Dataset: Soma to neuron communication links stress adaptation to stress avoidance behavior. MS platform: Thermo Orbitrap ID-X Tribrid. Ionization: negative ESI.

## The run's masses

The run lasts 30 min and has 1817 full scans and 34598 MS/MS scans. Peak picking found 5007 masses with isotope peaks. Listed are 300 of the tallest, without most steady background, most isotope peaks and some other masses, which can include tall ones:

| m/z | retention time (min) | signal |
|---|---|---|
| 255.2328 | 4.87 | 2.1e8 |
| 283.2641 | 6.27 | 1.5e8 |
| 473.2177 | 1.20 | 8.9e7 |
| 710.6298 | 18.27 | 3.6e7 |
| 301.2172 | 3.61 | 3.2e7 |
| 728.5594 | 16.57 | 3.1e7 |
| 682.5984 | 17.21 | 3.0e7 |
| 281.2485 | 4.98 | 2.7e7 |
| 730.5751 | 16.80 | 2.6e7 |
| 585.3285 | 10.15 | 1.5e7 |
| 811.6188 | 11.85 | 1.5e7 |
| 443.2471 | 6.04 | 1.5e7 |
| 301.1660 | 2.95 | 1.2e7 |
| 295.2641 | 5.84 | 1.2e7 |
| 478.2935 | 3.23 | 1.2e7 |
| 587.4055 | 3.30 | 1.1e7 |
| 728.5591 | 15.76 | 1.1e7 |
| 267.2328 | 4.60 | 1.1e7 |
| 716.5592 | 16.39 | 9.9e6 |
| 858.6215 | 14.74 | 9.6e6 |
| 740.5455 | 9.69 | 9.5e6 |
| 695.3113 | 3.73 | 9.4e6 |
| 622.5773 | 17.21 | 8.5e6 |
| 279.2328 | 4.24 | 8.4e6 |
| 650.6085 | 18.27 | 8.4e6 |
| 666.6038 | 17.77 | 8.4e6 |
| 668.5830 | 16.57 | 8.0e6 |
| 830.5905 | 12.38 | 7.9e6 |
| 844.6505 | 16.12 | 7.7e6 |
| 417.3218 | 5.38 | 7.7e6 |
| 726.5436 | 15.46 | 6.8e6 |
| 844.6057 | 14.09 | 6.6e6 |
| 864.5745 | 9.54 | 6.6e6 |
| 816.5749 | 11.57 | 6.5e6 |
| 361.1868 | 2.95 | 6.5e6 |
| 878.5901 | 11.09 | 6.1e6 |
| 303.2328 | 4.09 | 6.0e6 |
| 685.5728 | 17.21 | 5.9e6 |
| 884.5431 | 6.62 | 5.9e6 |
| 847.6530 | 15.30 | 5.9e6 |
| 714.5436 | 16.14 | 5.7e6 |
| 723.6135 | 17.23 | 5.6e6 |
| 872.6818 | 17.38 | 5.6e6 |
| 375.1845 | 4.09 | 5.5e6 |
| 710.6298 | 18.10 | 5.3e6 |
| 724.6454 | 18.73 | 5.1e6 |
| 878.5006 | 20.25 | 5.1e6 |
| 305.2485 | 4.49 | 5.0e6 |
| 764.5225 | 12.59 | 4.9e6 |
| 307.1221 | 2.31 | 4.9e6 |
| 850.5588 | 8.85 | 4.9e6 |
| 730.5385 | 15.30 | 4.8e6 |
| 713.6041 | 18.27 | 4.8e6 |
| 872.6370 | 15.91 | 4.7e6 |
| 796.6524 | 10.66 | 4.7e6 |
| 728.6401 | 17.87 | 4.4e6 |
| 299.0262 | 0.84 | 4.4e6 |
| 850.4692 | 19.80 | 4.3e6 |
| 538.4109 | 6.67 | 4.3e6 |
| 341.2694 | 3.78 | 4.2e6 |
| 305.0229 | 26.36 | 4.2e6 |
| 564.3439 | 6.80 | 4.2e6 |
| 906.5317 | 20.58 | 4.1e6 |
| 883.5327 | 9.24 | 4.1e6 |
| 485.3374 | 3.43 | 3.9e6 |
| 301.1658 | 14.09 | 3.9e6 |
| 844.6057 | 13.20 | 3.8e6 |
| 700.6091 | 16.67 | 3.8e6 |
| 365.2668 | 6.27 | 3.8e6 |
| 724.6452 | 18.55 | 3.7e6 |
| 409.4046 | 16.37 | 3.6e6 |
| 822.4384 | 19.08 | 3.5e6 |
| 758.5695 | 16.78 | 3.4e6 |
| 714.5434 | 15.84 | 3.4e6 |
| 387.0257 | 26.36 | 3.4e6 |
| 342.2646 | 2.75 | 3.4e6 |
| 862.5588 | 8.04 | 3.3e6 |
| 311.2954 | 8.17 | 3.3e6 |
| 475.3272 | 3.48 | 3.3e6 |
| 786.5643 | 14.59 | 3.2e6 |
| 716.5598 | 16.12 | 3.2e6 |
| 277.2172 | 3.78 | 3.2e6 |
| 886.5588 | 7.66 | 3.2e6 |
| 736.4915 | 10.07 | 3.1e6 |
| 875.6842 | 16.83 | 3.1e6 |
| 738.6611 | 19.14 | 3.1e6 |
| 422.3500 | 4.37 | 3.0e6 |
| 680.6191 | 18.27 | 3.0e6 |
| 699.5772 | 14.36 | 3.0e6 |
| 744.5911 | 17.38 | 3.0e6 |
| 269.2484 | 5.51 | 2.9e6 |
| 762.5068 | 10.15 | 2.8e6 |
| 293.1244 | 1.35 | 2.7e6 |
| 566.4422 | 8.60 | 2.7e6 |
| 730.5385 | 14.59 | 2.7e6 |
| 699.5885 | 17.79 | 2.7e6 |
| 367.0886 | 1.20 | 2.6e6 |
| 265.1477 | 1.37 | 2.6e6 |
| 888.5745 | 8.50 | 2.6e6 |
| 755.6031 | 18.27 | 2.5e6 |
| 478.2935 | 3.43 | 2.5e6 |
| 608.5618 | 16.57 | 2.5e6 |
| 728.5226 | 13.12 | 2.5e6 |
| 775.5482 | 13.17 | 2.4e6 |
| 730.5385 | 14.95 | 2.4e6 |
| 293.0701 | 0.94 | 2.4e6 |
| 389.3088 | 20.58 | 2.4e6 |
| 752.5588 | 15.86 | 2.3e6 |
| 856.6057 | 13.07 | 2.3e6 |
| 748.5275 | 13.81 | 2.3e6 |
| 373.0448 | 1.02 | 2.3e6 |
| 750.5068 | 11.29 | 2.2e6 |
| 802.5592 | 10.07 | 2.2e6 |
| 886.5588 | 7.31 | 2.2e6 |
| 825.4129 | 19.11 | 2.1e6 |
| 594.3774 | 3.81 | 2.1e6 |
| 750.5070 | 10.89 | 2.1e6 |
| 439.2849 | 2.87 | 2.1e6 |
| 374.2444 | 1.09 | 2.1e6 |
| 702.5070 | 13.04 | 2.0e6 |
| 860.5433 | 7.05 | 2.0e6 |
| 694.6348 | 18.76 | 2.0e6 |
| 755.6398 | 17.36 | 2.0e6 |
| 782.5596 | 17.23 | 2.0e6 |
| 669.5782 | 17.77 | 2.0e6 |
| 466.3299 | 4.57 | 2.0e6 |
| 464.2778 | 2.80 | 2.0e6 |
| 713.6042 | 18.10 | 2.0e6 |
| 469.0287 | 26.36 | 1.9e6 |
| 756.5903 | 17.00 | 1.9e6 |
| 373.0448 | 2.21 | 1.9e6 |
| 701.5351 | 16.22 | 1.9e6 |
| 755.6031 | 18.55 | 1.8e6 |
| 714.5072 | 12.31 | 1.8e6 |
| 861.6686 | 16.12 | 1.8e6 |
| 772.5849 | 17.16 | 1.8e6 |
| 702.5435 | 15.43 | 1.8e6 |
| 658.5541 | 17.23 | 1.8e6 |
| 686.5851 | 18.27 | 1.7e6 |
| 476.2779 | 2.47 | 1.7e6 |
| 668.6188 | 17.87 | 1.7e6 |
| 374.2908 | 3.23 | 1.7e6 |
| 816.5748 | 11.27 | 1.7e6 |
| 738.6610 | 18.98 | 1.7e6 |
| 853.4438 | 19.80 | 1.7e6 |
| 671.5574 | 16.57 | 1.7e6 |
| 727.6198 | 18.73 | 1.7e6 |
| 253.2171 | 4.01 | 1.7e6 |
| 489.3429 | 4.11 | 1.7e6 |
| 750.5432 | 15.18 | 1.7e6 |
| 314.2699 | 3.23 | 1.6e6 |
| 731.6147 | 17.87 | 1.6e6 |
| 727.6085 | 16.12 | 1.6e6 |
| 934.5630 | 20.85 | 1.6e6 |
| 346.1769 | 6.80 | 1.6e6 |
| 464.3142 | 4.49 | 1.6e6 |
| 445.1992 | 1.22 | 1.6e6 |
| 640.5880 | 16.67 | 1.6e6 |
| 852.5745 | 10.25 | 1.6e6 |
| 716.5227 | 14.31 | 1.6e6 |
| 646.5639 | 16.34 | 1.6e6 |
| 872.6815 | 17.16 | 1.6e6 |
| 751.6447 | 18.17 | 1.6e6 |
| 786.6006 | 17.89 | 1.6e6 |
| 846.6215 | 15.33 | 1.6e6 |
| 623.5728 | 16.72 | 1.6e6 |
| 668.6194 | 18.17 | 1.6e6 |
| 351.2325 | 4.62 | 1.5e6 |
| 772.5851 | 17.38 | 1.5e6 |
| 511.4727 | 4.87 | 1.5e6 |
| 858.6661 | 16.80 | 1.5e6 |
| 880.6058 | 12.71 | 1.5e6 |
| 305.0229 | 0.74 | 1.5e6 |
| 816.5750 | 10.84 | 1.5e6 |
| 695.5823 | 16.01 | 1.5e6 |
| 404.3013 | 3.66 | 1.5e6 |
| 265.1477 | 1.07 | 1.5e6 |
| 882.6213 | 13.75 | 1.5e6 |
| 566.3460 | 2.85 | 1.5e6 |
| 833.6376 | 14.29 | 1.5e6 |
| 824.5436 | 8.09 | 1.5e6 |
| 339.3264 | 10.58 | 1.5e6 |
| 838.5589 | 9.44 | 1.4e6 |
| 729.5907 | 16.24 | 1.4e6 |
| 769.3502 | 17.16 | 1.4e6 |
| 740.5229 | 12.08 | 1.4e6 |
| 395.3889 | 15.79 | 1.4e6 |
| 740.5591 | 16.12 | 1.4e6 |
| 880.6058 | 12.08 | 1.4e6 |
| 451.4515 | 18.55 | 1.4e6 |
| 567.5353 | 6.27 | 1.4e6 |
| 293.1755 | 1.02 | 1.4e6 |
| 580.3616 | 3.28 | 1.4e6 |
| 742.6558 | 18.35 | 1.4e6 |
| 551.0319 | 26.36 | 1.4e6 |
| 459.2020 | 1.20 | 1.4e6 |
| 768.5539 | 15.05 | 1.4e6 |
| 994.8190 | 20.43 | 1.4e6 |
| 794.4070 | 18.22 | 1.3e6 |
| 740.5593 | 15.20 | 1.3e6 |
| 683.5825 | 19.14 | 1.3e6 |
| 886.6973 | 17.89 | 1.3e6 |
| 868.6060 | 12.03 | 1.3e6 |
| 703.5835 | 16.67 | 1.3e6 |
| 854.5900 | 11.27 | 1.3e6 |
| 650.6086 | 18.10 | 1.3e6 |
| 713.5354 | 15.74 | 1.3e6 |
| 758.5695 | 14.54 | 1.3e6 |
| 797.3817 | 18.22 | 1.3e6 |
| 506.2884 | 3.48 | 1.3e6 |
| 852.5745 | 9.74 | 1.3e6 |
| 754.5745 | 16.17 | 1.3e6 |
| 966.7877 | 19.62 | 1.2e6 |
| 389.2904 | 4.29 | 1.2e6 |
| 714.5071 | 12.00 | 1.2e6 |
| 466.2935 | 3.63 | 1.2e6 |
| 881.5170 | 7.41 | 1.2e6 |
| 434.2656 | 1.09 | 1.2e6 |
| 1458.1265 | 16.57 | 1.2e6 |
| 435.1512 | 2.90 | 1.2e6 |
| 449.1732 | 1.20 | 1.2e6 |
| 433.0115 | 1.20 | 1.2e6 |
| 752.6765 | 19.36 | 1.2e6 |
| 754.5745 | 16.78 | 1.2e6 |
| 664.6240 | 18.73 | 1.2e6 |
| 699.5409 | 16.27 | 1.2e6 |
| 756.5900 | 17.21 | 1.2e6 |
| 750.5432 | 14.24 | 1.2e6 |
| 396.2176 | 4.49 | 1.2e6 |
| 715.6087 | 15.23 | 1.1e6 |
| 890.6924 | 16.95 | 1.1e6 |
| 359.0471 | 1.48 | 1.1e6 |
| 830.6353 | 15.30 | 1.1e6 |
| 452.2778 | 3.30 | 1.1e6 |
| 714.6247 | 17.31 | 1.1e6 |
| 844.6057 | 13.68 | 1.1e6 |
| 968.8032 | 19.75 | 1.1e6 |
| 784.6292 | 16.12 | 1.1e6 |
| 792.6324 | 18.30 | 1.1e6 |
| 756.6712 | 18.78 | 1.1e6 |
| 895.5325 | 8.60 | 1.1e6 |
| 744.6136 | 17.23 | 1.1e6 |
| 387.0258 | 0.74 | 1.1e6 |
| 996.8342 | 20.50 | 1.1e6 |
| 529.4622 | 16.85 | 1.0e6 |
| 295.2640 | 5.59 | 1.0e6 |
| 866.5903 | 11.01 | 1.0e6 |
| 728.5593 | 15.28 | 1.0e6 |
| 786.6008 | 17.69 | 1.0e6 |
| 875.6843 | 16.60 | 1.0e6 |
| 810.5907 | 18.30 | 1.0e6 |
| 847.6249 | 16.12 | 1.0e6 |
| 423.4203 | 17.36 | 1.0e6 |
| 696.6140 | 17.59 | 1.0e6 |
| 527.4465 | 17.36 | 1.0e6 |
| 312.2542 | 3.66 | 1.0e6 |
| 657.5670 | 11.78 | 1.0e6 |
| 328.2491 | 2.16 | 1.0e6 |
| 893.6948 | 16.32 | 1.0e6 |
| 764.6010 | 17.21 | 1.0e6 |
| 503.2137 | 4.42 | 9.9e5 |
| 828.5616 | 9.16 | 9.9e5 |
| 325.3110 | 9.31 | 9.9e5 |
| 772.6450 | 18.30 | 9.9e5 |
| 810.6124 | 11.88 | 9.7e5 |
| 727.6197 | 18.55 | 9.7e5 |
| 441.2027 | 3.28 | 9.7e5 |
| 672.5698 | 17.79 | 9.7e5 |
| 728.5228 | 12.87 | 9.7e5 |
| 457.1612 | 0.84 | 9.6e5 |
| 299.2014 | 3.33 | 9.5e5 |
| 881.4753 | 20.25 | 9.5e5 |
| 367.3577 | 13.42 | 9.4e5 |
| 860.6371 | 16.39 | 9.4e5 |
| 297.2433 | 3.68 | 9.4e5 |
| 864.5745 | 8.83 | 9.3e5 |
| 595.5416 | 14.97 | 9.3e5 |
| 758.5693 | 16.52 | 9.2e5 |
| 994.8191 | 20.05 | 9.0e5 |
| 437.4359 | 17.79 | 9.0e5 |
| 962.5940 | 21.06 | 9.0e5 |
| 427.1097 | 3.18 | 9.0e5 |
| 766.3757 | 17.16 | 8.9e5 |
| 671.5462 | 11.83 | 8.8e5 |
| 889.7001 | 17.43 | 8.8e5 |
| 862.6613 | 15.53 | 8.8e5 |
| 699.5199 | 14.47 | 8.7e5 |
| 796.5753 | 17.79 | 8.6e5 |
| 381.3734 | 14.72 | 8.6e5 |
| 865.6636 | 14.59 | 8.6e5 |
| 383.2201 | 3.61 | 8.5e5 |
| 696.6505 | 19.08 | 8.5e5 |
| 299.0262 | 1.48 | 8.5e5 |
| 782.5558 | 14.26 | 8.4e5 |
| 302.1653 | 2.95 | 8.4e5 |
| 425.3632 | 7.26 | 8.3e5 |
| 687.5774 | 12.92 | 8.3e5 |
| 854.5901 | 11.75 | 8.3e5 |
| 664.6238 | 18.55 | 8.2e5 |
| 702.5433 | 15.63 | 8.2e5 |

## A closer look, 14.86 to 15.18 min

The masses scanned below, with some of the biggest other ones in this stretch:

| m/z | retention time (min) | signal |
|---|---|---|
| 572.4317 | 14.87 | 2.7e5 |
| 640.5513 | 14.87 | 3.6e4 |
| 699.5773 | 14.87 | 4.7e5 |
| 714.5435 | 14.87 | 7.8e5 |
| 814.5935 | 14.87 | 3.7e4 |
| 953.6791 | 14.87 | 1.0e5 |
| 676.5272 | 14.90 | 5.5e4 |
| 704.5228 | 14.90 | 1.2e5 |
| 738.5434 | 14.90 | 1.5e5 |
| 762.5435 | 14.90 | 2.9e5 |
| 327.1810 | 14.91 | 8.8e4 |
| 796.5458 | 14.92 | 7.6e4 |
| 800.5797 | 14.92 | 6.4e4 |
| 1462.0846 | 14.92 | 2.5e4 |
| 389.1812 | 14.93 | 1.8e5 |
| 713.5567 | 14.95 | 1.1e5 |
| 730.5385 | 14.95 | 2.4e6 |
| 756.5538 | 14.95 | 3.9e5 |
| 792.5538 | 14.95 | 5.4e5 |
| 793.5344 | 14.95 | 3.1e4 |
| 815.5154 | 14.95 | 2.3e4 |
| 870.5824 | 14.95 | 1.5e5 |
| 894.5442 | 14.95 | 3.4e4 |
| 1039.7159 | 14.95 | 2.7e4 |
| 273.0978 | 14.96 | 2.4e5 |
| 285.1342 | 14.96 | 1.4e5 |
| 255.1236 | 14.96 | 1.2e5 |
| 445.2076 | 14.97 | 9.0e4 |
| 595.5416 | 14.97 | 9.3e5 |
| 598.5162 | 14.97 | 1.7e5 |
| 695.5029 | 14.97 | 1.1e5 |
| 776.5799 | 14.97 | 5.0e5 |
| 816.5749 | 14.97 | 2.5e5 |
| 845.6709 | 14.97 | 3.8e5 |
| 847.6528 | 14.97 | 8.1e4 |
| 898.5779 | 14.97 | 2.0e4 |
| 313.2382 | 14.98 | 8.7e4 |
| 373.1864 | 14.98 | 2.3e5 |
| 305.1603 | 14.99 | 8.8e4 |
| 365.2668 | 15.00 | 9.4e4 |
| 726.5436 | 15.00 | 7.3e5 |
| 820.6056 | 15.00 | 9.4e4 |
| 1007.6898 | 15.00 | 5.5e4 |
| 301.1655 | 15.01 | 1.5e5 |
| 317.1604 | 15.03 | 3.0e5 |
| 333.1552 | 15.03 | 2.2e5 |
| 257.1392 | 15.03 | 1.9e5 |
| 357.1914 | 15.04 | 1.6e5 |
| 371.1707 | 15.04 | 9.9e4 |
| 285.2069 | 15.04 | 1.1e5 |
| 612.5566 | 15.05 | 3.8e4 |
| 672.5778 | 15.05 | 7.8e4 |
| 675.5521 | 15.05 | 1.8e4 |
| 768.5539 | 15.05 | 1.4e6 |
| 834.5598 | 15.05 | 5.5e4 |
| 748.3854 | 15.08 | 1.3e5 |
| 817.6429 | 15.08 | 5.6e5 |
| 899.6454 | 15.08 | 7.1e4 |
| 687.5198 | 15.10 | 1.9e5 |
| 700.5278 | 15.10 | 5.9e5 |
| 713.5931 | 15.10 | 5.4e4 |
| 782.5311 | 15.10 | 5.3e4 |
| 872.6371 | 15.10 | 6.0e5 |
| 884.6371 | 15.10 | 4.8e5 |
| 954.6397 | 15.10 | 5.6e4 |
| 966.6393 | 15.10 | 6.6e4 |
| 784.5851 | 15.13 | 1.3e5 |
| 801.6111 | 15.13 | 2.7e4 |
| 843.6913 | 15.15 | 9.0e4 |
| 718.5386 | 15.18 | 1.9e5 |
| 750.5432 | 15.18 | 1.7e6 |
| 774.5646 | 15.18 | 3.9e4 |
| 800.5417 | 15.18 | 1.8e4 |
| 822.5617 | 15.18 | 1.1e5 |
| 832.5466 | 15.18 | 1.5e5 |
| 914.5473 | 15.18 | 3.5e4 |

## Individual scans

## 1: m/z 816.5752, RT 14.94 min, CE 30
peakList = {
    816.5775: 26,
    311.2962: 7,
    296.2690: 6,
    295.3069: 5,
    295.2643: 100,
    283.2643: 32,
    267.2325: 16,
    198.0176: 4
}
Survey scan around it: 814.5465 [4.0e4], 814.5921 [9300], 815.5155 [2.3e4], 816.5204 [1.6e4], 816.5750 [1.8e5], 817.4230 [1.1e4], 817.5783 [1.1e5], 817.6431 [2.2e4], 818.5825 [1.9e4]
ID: Peaks explained: 295.2643 C19H35O2-, 283.2643 C18H35O2-. Ion formula probably C44H83NO10P-.

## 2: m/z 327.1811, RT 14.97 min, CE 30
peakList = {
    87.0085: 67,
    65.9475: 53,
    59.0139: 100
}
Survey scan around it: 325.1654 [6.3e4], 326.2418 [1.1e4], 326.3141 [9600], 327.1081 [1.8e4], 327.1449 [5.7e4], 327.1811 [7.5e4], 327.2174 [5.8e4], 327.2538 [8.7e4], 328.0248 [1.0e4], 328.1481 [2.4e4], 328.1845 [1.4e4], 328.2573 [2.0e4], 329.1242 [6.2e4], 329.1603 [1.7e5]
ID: Assigned product ions: 87.0085 C3H3O3-, 59.0139 C2H3O2-. Composition C17H27O6-; not identified further. (p = 0.90)

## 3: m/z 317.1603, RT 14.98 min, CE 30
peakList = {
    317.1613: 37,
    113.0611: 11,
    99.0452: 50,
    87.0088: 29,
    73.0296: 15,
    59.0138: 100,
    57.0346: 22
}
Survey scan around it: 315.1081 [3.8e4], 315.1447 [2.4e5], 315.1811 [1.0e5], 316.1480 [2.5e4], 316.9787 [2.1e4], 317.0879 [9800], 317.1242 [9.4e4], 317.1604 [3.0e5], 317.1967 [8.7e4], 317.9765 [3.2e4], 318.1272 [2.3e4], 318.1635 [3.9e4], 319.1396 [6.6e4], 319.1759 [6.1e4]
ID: Composition C15H25O7-; not identified further. (p = 0.92)

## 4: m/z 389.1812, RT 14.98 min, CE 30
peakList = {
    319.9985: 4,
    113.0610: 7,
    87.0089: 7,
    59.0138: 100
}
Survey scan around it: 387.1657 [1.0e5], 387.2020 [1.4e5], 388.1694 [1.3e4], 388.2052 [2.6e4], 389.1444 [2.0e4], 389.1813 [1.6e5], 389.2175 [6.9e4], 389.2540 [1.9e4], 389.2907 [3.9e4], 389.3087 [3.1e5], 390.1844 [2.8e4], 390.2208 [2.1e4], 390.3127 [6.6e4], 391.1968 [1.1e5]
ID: Peaks explained: 113.0610 C6H9O2-, 87.0089 C3H3O3-, 59.0138 C2H3O2-. Composition C18H29O9-; not identified further. (p = 0.98)

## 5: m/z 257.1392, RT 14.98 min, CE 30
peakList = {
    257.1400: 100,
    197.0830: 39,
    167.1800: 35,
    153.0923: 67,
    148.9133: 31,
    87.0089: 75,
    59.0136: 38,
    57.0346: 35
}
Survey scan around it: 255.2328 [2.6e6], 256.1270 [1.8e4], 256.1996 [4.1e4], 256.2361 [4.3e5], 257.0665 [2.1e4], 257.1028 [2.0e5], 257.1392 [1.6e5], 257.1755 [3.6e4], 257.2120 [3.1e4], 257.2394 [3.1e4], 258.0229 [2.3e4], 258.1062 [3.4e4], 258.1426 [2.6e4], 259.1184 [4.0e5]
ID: Composition C13H21O5-; not identified further. (p = 1.00)

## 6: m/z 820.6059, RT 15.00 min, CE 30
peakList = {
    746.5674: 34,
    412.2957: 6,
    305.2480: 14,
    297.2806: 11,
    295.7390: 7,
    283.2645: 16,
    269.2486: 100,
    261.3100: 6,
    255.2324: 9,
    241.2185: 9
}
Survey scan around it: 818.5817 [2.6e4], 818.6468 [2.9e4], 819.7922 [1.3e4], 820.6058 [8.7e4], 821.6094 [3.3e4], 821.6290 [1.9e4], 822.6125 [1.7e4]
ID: phosphatidylcholine; PC 17:0_17:0; C42H84NO8P; [M+CH3COO]-. Branching and the place of the chain on the backbone are not determined.

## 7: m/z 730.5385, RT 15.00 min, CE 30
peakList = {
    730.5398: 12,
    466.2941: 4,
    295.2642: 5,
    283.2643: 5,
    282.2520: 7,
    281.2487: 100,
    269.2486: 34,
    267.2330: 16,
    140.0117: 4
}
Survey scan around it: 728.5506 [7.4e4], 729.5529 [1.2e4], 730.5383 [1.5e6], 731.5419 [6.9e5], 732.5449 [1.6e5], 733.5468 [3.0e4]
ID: PE 17:0_18:1, C40H78NO8P, [M-H]-; phosphatidylethanolamine by its class-specific fragments.

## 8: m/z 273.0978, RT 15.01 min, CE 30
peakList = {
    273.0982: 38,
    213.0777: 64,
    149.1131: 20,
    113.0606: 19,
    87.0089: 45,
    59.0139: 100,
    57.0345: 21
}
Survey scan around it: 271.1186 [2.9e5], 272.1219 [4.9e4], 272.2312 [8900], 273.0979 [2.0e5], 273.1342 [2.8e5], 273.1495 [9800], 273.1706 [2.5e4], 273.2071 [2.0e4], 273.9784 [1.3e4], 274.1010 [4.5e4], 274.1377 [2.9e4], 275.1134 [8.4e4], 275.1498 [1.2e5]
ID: Peaks explained: 213.0777 C10H13O5-, 87.0089 C3H3O3-, 59.0139 C2H3O2-. Composition C12H17O7-; not identified further. (p = 0.99)

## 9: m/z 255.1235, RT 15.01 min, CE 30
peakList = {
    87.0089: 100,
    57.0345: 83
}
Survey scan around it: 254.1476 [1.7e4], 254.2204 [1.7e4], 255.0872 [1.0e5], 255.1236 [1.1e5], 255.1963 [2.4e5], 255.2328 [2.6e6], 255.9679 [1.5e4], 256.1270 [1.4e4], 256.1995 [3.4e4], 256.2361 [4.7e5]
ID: Assigned ions: 87.0089 C3H3O3-, 57.0345 C3H5O-. Composition C13H19O5-; not identified further. (p = 0.95)

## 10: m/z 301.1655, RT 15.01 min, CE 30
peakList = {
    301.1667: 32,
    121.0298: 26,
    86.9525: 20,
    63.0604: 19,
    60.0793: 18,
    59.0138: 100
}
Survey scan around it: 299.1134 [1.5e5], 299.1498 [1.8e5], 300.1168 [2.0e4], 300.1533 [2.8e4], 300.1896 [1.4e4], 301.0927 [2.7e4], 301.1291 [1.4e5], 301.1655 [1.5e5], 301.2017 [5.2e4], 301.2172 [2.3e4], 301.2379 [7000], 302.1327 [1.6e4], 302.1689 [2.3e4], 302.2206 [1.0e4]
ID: Peaks explained: 121.0298 C7H5O2-, 59.0138 C2H3O2-. Composition C15H25O6-; not identified further. (p = 0.92)

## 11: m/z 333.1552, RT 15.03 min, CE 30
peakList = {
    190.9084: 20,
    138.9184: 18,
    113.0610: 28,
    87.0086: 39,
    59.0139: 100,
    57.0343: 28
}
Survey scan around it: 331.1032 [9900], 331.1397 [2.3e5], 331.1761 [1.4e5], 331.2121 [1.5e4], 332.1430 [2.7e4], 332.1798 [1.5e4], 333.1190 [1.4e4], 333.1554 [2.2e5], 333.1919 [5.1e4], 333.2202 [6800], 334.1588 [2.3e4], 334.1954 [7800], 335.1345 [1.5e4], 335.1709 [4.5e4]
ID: Composition C15H25O8-; not identified further. (p = 0.98)

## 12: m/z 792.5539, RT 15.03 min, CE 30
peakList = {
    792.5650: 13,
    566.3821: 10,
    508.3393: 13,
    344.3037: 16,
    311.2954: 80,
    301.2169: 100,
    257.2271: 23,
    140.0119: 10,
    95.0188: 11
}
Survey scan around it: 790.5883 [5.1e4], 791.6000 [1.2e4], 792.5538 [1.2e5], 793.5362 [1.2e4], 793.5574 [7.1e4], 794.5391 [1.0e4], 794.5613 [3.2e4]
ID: Assigned product ions: 311.2954 C20H39O2-, 301.2169 C20H29O2-. The fragments point to phosphatidylethanolamine: PE 20:0_20:5, C45H80NO8P, [M-H]-. Chain lengths come from the fragments; sn-positions and double-bond positions are open.

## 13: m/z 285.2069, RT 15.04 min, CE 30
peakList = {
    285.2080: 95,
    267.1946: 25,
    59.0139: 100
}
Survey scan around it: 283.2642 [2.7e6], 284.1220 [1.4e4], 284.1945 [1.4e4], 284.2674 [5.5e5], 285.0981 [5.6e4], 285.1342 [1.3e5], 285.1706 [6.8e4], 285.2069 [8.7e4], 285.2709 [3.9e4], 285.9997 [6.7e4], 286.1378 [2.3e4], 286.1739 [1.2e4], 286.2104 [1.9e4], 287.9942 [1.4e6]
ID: Composition C16H29O4-; not identified further. (p = 0.99)

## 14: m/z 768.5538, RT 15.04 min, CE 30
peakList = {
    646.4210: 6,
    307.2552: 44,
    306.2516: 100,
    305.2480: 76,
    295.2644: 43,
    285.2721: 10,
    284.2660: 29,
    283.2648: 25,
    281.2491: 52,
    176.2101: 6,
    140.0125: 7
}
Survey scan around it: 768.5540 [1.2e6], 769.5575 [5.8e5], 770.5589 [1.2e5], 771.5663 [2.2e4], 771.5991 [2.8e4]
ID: Assigned product ions: 305.2480 C20H33O2-, 295.2644 C19H35O2-, 283.2648 C18H35O2-, 281.2491 C18H33O2-, 140.0125 C2H7NO4P-. Lipid: PE 18:0_20:3 (C43H80NO8P, [M-H]-).

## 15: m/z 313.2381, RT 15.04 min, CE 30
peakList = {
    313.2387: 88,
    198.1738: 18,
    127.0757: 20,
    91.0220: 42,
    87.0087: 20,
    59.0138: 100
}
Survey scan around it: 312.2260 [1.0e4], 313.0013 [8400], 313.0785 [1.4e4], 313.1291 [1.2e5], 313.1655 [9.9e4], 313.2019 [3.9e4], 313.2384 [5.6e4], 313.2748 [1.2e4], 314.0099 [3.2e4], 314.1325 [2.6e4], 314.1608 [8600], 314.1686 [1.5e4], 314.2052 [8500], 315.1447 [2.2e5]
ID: Assigned ions: 127.0757 C7H11O2-, 87.0087 C3H3O3-, 59.0138 C2H3O2-. Composition C18H33O4-; not identified further. (p = 0.97)

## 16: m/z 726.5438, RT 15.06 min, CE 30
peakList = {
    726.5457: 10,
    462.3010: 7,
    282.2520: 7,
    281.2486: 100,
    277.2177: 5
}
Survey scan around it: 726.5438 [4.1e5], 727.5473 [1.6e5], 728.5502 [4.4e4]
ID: [M-H]- of PE O-36:3, C41H78NO7P. (p = 0.97)

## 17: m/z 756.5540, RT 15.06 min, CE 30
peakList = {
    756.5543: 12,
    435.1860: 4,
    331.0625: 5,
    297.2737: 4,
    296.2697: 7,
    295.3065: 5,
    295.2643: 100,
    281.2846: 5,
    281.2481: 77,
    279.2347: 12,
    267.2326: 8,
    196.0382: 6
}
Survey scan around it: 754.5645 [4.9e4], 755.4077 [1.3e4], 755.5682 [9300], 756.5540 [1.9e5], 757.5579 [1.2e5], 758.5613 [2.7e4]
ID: Fragments are those of a phosphatidylethanolamine. Mass fits PE 18:1_19:1, C42H80NO8P, as [M-H]-.

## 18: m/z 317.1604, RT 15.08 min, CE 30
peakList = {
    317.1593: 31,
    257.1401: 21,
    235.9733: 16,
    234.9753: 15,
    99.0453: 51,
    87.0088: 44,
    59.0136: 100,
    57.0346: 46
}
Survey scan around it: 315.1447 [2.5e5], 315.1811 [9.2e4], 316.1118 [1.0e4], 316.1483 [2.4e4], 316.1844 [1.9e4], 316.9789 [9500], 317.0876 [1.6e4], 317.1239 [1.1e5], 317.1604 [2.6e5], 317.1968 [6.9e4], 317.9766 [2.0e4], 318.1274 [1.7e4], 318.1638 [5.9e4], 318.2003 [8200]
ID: Composition C15H25O7-; not identified further. (p = 0.92)

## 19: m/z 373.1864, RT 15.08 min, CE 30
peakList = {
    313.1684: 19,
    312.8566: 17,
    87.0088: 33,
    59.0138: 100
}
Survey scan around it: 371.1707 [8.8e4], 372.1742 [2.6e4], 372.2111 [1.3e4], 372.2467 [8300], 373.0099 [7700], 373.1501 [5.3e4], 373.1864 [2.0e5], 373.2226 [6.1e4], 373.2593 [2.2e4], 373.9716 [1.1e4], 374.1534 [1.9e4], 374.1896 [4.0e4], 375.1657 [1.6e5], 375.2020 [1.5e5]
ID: Composition C18H29O8-; not identified further. (p = 0.95)

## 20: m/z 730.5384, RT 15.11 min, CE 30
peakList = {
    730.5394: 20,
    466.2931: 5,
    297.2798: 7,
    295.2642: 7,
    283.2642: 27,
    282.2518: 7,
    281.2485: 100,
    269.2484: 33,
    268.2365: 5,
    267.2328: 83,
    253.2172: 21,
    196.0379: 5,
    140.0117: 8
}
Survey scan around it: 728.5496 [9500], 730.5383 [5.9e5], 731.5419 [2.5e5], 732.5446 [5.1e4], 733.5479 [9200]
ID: PE 35:1, C40H78NO8P, [M-H]-; phosphatidylethanolamine by its class-specific fragments. Only the total of carbons and double bonds is known.

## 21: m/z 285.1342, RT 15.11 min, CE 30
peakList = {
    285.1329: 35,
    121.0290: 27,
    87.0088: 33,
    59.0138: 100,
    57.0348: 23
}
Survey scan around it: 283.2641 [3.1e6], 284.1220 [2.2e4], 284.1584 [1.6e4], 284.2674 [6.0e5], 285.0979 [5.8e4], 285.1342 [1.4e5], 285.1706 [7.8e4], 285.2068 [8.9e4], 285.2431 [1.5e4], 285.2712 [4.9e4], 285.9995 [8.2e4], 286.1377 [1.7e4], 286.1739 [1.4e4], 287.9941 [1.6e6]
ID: Composition C14H21O6-; not identified further. (p = 0.98)

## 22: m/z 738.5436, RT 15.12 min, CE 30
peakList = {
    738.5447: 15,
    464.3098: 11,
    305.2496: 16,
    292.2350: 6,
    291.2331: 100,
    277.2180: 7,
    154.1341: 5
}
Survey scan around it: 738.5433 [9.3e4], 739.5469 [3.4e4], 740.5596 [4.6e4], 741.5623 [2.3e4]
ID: Ion formula probably C42H77NO7P-.

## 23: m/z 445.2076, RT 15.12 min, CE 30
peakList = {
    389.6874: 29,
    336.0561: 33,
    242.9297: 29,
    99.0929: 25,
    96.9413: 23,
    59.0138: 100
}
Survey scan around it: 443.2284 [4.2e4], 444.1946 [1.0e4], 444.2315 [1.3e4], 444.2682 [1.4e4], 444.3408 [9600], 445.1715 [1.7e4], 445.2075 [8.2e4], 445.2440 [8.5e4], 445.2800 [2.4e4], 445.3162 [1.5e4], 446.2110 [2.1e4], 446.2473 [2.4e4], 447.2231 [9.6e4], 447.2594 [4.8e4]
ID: Ion formula probably C21H33O10-. A better scan would help confirm this. Much of the strong signal is not assigned to this ion. The spectrum may be mixed.

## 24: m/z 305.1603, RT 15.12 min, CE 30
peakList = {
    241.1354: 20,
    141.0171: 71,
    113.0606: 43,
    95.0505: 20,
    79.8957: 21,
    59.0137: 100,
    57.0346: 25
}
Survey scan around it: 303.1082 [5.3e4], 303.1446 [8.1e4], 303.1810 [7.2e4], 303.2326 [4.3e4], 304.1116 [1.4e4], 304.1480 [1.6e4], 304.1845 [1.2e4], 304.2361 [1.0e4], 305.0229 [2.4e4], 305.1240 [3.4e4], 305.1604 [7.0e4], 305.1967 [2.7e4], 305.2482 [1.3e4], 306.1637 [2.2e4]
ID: Composition C14H25O7-; not identified further. A better scan would help confirm this. (p = 0.95) The spectrum may be mixed.

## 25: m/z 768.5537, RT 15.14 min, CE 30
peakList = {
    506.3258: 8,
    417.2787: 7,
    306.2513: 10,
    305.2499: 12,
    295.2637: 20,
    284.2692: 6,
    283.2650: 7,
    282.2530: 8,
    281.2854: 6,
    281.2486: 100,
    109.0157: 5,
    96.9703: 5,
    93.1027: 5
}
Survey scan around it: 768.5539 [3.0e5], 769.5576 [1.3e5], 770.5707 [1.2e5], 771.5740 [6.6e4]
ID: Assigned product ions: 295.2637 C19H35O2-, 281.2486 C18H33O2-. A weak lead: PE 38:3, C43H80NO8P, [M-H]-. (p = 0.62)

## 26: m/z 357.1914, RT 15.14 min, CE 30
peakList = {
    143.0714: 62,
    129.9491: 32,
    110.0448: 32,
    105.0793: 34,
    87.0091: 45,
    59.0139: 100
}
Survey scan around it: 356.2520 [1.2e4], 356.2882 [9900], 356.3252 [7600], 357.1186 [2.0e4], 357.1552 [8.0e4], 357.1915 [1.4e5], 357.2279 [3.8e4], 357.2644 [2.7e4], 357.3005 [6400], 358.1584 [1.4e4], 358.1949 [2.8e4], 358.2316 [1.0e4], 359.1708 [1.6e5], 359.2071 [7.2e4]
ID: Composition C18H29O7-; not identified further. (p = 0.98)

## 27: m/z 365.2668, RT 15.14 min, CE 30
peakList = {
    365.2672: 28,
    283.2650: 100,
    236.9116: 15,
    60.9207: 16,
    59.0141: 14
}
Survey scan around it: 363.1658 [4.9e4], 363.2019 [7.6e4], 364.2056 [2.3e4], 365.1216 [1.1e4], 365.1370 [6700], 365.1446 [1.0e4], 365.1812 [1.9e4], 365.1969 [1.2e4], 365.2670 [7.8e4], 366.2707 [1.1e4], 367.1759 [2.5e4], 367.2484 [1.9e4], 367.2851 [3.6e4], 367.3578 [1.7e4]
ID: Composition C20H38NaO4-; not identified further. This ion alone may not settle the call. (p = 0.91)

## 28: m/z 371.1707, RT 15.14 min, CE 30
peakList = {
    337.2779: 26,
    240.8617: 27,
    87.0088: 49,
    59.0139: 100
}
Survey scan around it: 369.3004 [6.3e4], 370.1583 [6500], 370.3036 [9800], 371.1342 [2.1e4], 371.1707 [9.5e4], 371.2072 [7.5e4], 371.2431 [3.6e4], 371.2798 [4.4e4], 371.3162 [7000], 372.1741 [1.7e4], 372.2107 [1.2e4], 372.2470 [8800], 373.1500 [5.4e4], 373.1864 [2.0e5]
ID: Ion formula probably C18H27O8-. (p = 0.90) The spectrum may be mixed.

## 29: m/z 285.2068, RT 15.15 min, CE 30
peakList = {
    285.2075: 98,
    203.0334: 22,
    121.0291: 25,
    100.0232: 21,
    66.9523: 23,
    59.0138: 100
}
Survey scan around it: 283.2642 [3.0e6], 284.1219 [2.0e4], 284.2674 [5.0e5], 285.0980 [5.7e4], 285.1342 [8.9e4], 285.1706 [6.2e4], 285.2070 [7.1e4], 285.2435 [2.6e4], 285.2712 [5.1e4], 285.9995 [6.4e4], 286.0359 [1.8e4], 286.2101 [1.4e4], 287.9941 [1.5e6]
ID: Composition C16H29O4-; not identified further. (p = 0.97)

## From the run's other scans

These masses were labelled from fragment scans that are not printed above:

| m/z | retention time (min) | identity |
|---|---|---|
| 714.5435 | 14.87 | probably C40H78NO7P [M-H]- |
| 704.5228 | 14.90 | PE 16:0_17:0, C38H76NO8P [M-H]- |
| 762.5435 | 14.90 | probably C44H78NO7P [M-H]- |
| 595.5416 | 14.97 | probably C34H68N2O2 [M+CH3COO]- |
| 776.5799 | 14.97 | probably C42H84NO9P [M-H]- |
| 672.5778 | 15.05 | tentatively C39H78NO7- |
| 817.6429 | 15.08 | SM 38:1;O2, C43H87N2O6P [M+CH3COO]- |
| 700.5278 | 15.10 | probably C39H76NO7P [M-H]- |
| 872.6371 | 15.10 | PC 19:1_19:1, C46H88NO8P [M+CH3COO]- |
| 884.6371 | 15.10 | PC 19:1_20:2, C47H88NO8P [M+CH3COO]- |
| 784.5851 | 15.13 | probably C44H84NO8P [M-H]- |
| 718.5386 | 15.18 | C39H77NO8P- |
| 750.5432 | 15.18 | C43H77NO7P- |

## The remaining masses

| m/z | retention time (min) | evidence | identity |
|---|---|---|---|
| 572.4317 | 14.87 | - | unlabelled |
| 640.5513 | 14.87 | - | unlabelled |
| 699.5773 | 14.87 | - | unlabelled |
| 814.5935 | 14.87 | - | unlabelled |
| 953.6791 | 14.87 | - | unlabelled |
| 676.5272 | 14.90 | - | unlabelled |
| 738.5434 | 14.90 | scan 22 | tentatively C42H77NO7P- |
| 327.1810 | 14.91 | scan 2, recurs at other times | C17H27O6- (perhaps background, or a peak's tail) |
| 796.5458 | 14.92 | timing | probably [M-H+CH3COONa]- of the molecule that gives 714.5435 (C40H78NO7P) |
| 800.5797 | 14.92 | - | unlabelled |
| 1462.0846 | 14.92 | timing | probably [2M-H]- of the molecule that gives 730.5385 (PE 17:0_18:1) |
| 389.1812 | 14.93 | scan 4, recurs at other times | C18H29O9- (perhaps background, or a peak's tail) |
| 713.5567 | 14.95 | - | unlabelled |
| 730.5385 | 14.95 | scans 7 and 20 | PE 17:0_18:1, C40H78NO8P [M-H]- |
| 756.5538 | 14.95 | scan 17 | PE 18:1_19:1, C42H80NO8P [M-H]- |
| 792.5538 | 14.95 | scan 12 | PE 20:0_20:5, C45H80NO8P [M-H]- |
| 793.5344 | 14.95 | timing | probably [M+NO3]- of the molecule that gives 730.5385 (PE 17:0_18:1) |
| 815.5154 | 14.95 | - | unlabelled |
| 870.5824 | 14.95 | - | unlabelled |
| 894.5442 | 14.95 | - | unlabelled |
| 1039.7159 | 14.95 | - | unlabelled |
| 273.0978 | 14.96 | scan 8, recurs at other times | C12H17O7- (perhaps background, or a peak's tail) |
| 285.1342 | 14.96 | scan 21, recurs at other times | C14H21O6- (perhaps background, or a peak's tail) |
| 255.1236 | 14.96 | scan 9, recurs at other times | C13H19O5- (perhaps background, or a peak's tail) |
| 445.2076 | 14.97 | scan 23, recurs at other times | tentatively C21H33O10- (the spectrum may be mixed) (perhaps background, or a peak's tail) |
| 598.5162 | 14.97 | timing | probably [M+NO3]- of the molecule that gives 595.5416 (C34H68N2O2) |
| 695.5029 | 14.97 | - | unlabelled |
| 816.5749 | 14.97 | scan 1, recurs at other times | tentatively C44H83NO10P- (perhaps background, or a peak's tail) |
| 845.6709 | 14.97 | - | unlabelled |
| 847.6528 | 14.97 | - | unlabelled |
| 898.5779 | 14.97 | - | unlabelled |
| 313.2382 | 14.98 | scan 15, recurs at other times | C18H33O4- (perhaps background, or a peak's tail) |
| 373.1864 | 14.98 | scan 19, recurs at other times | C18H29O8- (perhaps background, or a peak's tail) |
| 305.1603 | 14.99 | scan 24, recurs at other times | probably C14H25O7- (the spectrum may be mixed) (perhaps background, or a peak's tail) |
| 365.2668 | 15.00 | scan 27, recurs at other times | probably C20H38NaO4- (perhaps background, or a peak's tail) |
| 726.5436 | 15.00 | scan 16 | PE O-36:3, C41H78NO7P [M-H]- |
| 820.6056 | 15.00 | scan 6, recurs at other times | PC 17:0_17:0, C42H84NO8P [M+CH3COO]- (perhaps background, or a peak's tail) |
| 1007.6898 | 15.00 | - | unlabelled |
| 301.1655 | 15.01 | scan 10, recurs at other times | C15H25O6- (perhaps background, or a peak's tail) |
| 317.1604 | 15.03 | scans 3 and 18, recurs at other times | C15H25O7- (perhaps background, or a peak's tail) |
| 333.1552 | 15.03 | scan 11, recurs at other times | C15H25O8- (perhaps background, or a peak's tail) |
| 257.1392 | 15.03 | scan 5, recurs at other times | C13H21O5- (perhaps background, or a peak's tail) |
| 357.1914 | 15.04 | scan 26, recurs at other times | C18H29O7- (perhaps background, or a peak's tail) |
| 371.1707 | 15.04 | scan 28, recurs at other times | tentatively C18H27O8- (the spectrum may be mixed) (perhaps background, or a peak's tail) |
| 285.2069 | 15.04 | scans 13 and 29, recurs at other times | C16H29O4- (perhaps background, or a peak's tail) |
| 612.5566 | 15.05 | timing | probably [M-H]- of the molecule that gives 672.5778 (tentatively C37H75NO5) |
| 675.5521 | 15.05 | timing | probably [M+NO3]- of the molecule that gives 672.5778 (tentatively C37H75NO5) |
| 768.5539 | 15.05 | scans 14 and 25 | PE 18:0_20:3, C43H80NO8P [M-H]- |
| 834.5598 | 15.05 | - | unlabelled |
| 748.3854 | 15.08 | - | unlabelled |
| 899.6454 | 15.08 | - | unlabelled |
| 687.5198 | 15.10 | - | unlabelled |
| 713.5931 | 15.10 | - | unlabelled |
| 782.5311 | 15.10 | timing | probably [M-H+CH3COONa]- of the molecule that gives 700.5278 (C39H76NO7P) |
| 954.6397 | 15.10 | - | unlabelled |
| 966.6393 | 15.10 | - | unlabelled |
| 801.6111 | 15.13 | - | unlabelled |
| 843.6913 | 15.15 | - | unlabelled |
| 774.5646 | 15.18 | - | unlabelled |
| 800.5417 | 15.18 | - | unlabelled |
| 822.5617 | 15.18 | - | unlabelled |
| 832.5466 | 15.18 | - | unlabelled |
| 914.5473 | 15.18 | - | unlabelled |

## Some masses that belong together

- At 14.87 min, 2 masses probably come from one molecule, C40H78NO7P: 714.5435 [M-H]- and 796.5458 [M-H+CH3COONa]-.
- At 14.95 min, 3 masses probably come from one molecule, PE 17:0_18:1 (C40H78NO8P): 730.5385 [M-H]-, 793.5344 [M+NO3]- and 1462.0846 [2M-H]-.
- At 14.97 min, 2 masses probably come from one molecule, C34H68N2O2: 595.5416 [M+CH3COO]- and 598.5162 [M+NO3]-.
- At 15.05 min, 3 masses probably come from one molecule, C37H75NO5: 672.5778 [M+CH3COO]-, 612.5566 [M-H]- and 675.5521 [M+NO3]-.
- At 15.10 min, 2 masses probably come from one molecule, C39H76NO7P: 700.5278 [M-H]- and 782.5311 [M-H+CH3COONa]-.